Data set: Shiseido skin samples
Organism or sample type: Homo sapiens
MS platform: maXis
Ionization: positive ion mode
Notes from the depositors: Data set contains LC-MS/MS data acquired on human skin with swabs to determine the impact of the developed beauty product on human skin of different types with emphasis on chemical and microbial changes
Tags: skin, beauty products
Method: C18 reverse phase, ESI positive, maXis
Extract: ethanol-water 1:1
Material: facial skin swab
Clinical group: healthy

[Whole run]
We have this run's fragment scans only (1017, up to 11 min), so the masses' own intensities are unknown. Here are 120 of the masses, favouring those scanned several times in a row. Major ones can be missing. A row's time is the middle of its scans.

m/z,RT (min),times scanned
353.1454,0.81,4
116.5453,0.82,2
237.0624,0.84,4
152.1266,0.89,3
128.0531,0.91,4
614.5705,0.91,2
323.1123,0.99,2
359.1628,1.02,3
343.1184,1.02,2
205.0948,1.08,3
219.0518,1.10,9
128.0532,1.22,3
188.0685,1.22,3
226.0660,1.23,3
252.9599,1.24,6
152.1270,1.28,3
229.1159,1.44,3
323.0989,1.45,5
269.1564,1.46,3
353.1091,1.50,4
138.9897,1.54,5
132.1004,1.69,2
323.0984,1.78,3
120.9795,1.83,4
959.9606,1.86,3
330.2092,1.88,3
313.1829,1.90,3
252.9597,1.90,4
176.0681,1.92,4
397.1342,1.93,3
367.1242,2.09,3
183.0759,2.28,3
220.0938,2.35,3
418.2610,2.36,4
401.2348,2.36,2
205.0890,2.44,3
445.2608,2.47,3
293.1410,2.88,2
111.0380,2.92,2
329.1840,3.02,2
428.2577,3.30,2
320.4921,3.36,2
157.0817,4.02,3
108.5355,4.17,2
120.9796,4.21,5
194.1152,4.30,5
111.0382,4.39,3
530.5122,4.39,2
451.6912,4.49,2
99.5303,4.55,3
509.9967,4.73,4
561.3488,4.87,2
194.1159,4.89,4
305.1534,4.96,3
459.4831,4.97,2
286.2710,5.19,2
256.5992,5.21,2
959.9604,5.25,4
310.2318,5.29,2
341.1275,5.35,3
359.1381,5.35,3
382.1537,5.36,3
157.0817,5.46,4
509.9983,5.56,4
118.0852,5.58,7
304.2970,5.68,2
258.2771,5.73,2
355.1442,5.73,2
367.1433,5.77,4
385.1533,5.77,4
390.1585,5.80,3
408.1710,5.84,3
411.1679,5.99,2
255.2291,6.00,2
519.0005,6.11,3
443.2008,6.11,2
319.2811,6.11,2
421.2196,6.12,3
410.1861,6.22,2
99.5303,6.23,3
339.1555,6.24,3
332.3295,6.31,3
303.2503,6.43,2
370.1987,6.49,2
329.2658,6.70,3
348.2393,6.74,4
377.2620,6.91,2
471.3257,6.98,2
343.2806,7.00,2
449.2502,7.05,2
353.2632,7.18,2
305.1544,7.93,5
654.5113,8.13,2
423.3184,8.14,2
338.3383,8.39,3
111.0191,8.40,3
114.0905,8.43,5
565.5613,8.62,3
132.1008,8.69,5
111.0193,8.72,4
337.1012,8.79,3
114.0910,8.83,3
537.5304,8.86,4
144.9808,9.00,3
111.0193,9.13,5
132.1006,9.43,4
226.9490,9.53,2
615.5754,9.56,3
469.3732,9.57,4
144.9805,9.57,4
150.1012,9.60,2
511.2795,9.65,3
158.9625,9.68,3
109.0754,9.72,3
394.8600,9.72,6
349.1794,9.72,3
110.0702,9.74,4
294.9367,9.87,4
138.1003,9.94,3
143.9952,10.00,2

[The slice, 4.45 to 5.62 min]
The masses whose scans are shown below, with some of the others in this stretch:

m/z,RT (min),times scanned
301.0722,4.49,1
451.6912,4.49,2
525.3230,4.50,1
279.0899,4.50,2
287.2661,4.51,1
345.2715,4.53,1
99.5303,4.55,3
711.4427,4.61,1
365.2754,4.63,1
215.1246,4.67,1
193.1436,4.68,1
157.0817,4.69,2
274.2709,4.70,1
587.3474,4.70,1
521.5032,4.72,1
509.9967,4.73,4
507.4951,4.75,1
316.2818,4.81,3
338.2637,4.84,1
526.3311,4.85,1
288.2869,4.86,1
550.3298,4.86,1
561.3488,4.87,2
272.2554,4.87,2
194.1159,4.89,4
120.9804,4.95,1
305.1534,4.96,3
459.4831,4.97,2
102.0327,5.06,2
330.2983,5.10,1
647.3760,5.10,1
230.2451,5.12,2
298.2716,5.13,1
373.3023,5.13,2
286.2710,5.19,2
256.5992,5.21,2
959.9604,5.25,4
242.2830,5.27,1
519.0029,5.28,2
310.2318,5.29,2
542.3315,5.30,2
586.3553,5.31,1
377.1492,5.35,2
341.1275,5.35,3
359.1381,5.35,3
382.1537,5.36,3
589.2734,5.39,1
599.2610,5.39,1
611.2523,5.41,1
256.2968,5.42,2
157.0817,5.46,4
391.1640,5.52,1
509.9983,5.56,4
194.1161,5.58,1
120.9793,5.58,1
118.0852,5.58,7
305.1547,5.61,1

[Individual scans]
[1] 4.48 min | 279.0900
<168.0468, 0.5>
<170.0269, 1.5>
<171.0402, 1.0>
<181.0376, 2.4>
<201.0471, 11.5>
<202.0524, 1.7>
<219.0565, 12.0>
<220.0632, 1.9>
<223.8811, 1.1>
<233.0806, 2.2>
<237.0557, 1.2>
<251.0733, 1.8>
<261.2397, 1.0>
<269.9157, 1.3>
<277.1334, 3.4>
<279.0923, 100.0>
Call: Ion formula probably C18H16OP+. This scan alone may not settle the call.

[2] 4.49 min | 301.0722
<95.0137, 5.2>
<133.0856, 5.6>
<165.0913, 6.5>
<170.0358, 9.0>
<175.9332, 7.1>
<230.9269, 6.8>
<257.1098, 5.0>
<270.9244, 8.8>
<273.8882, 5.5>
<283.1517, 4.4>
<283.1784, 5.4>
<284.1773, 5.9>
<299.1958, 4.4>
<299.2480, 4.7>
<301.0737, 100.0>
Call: Ion formula probably C18H15NaOP+. This ion alone may not settle the call.

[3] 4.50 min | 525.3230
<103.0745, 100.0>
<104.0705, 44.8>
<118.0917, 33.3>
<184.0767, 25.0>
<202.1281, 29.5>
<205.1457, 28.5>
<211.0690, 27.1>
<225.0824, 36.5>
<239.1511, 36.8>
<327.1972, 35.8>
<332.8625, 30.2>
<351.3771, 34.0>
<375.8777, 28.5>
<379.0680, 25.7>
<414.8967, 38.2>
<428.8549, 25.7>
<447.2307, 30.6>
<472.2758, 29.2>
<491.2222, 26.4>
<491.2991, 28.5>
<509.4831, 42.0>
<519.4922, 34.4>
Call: Fragments with one fitting formula: 104.0705 C4H10NO2+. No confident formula. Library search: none.

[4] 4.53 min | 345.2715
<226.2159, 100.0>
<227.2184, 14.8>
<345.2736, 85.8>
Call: Likely CCCCCCCCCCCC(=O)NCCN(CCO)CC(=O)O or a close isomer (C18H36N2O4, [M+H]+). Likely class: Carboxylic acids and derivatives.
Assigned peaks:
226.2159 = C14H28NO+ (loss of C4H9NO3)
345.2736 = C18H37N2O4+ precursor

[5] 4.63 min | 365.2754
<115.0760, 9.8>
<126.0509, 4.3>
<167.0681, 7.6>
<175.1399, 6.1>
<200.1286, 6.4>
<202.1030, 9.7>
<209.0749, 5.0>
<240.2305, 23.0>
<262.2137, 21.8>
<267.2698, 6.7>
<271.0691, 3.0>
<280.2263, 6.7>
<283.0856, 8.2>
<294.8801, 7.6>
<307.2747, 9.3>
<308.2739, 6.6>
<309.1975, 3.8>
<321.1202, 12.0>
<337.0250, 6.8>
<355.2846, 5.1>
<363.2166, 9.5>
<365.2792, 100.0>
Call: Tentatively Lauramidopropyl betaine, CCCCCCCCCCCC(=O)NCCC[N+](C)(C)CC(=O)[O-] or a related isomer (C19H38N2O3, [M+Na]+).
Assigned peaks:
115.0760 = C6H11O2+
126.0509 = C4H9NNaO2+
167.0681 = C7H12NaO3+ (loss of C12H26N2)
200.1286 = C10H18NO3+ (loss of C9H20NNa)
240.2305 = C15H30NO+ (loss of C4H8NNaO2)
267.2698 = C18H35O+ (loss of CH3N2NaO2)
365.2792 = C19H38N2NaO3+ precursor

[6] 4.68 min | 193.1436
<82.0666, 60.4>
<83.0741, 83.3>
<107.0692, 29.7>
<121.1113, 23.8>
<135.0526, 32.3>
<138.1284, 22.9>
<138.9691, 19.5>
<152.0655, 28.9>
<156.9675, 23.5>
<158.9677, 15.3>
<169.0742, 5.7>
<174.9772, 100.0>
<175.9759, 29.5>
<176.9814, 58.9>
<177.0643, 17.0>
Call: Fragments with one fitting formula: 138.1284 C9H16N+, 107.0692 C4H11O3+, 82.0666 C5H8N+. No confident formula. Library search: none.

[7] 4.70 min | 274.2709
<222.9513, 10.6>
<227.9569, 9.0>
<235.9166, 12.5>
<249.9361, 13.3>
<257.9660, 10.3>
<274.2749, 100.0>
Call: Ion formula probably C16H36NO2+. This scan alone may not settle the call.

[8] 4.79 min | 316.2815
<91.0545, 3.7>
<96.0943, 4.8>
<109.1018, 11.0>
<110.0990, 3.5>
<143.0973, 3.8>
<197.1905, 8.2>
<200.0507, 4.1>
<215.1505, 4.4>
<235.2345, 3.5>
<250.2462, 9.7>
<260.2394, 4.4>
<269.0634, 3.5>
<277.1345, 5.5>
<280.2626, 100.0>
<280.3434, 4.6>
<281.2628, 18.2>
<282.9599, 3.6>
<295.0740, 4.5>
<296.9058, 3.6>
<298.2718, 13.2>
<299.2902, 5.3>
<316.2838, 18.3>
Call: Ion formula probably C18H38NO3+.
Assigned peaks:
109.1018 = C8H13+
197.1905 = C13H25O+ (loss of C5H13NO2)
280.2626 = C18H34NO+ (loss of 2 H2O)
298.2718 = C18H36NO2+ (loss of H2O)
316.2838 = C18H38NO3+ precursor

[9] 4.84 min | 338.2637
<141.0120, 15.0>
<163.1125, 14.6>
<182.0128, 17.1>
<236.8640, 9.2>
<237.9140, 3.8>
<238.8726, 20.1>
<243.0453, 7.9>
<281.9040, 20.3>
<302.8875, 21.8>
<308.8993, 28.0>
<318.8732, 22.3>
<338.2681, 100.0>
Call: Ion formula probably C18H37NNaO3+. This ion alone may not settle the call.

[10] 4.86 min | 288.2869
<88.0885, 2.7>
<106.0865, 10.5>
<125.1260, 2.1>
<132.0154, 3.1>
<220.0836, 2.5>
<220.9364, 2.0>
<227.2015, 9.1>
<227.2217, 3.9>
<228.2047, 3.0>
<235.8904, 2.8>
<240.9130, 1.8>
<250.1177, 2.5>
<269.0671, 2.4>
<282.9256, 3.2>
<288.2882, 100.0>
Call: Ion formula probably C17H38NO2+. This scan alone may not settle the call.

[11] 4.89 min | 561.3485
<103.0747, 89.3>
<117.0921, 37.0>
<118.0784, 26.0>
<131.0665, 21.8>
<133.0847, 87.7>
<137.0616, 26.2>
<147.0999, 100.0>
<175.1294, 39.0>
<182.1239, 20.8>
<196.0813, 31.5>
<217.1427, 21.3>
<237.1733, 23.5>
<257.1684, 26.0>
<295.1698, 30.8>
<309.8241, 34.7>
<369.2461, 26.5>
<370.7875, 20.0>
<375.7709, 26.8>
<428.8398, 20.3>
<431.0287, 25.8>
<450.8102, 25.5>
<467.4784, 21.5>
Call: Ion formula C25H53O13+; adduct and structure open. This scan alone may not settle the call. Some main peaks are unassigned, so the spectrum may be mixed.

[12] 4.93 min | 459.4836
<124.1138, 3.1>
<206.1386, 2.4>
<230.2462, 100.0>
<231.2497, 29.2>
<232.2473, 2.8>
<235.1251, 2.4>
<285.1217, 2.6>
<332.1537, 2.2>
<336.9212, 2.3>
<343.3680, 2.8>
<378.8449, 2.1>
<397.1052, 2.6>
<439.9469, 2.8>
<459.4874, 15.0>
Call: Ion formula probably C28H63N2O2+. This scan alone may not settle the call.
Assigned peaks:
230.2462 = C14H32NO+
459.4874 = C28H63N2O2+ precursor

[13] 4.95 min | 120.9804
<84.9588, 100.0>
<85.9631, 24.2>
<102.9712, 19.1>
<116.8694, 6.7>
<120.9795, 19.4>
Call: Likely inorganic or metal-containing ion. This scan alone may not settle the call.

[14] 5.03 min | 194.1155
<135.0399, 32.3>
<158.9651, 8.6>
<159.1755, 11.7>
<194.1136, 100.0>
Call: Likely inorganic or metal-containing ion. This scan alone may not settle the call.

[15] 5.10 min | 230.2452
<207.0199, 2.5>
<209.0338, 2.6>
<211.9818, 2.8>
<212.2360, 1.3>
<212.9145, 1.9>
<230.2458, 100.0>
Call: Ion formula probably C14H32NO+. This scan alone may not settle the call.

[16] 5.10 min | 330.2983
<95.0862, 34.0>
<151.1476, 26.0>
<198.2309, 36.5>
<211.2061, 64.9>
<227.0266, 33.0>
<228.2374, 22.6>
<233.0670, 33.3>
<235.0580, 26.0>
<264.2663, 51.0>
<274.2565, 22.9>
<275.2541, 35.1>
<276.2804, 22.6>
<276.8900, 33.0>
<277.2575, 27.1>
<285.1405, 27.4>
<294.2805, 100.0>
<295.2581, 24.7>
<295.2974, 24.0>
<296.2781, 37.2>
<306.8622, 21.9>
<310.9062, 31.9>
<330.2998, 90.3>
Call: Ion formula probably C19H40NO3+. This scan alone may not settle the call. Some main peaks are unassigned, so the spectrum may be mixed.

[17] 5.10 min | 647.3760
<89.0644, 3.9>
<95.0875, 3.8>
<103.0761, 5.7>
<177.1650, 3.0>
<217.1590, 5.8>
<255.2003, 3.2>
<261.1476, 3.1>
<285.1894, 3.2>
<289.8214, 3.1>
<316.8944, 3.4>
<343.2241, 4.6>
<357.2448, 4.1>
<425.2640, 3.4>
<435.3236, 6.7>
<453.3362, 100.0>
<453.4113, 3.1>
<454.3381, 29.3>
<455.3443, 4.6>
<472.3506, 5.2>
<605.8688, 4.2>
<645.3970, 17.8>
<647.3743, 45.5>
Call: Likely formula C36H54O10 ([M+H]+, ion C36H55O10+).
Assigned peaks:
103.0761 = C5H11O2+
217.1590 = C15H21O+
343.2241 = C22H31O3+
357.2448 = C23H33O3+
435.3236 = C30H43O2+
453.3362 = C30H45O3+ (loss of C6H10O7)
647.3743 = C36H55O10+ precursor
Structure candidates for C36H54O10 [M+H]+, most likely first:
CC1(C(=O)O)CCC2(C)CCC3(C)C(=CC(=O)C4C5(C)CCC(OC6OC(C(=O)O)C(O)C(O)C6O)C(C)(C)C5CCC43C)C2C1: 0.15
other: 0.85

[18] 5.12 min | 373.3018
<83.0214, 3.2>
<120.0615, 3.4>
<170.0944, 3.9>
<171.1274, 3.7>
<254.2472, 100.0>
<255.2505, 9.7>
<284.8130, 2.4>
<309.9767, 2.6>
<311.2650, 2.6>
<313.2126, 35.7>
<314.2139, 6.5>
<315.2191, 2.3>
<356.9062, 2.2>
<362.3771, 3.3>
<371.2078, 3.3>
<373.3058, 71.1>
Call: Tentatively CCCCCCCCCCCCCC(=O)NCCN(CCO)CC(=O)O or a related isomer (C20H40N2O4, [M+H]+). Likely class: Carboxylic acids and derivatives. This scan alone may not settle the call.
Assigned peaks:
254.2472 = C16H32NO+ (loss of C4H9NO3)
373.3058 = C20H41N2O4+ precursor

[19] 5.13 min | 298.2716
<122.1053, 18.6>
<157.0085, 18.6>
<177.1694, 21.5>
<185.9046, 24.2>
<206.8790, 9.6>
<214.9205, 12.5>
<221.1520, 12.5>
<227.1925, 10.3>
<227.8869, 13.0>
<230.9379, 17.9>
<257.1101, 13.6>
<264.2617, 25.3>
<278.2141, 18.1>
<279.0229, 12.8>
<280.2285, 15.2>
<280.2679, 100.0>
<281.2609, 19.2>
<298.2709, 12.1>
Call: Ion formula probably C18H36NO2+. This scan alone may not settle the call. Some main peaks are unassigned, so the spectrum may be mixed.

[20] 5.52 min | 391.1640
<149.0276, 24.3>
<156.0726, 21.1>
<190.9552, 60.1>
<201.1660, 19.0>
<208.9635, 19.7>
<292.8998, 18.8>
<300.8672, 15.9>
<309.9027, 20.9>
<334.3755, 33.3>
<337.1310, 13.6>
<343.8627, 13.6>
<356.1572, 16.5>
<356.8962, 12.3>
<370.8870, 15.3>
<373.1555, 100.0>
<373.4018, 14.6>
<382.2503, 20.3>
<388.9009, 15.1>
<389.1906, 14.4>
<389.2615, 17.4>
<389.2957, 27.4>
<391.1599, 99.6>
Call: Losses from the precursor: H2O to 373.1555, 3 H2O to 337.1310. No confident formula. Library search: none.

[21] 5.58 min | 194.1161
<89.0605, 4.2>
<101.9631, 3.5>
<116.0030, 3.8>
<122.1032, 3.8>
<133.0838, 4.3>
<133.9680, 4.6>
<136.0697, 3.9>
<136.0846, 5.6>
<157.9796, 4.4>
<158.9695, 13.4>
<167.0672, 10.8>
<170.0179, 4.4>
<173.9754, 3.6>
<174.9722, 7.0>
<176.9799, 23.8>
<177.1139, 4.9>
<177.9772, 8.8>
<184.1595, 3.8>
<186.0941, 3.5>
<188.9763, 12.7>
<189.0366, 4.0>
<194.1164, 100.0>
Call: Ion formula probably C11H16NO2+. This scan alone may not settle the call.

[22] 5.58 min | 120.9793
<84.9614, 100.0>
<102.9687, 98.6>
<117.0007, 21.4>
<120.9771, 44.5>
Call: Likely inorganic or metal-containing ion. This scan alone may not settle the call.

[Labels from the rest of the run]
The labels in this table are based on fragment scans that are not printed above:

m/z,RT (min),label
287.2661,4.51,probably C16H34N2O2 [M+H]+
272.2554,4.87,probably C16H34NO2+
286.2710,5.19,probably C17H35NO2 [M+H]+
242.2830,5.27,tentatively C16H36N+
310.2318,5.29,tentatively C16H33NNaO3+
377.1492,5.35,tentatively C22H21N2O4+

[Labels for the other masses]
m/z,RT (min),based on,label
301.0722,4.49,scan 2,tentatively C18H15NaOP+
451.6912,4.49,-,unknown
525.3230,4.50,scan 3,unknown
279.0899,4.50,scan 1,tentatively C18H16OP+
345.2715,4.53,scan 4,"likely CCCCCCCCCCCC(=O)NCCN(CCO)CC(=O)O or an isomer, C18H36N2O4 [M+H]+, usually a lab contaminant"
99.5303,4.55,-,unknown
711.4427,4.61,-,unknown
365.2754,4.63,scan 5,"tentatively Lauramidopropyl betaine or an isomer, C19H38N2O3 [M+Na]+, usually a lab contaminant"
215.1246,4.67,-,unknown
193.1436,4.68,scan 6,unknown
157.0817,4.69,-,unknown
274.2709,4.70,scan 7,tentatively C16H36NO2+
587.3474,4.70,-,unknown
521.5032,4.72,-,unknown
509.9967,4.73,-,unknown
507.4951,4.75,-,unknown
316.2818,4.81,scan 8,tentatively C18H38NO3+
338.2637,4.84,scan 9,tentatively C18H37NNaO3+
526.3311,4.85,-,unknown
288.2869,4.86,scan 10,tentatively C17H38NO2+
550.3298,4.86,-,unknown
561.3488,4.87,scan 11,probably C25H53O13+ (the spectrum may be mixed)
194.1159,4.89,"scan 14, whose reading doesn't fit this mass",unknown
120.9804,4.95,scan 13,probably an inorganic or metal-containing ion
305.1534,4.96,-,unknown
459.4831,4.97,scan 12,tentatively C28H63N2O2+
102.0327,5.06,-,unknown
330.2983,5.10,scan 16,tentatively C19H40NO3+ (the spectrum may be mixed)
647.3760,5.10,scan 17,probably C36H54O10 [M+H]+
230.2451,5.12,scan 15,tentatively C14H32NO+
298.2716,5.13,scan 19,tentatively C18H36NO2+ (the spectrum may be mixed)
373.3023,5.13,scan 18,"tentatively CCCCCCCCCCCCCC(=O)NCCN(CCO)CC(=O)O or an isomer, C20H40N2O4 [M+H]+, usually a lab contaminant"
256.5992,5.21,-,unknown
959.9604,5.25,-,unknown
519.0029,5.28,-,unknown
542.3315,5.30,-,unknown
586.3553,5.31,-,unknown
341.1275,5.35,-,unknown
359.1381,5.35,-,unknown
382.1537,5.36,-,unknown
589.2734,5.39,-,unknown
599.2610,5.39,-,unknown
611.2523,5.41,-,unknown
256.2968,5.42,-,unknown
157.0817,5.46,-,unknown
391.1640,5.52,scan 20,unknown
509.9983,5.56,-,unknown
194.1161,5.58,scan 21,tentatively C11H16NO2+
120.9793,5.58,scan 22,probably an inorganic or metal-containing ion
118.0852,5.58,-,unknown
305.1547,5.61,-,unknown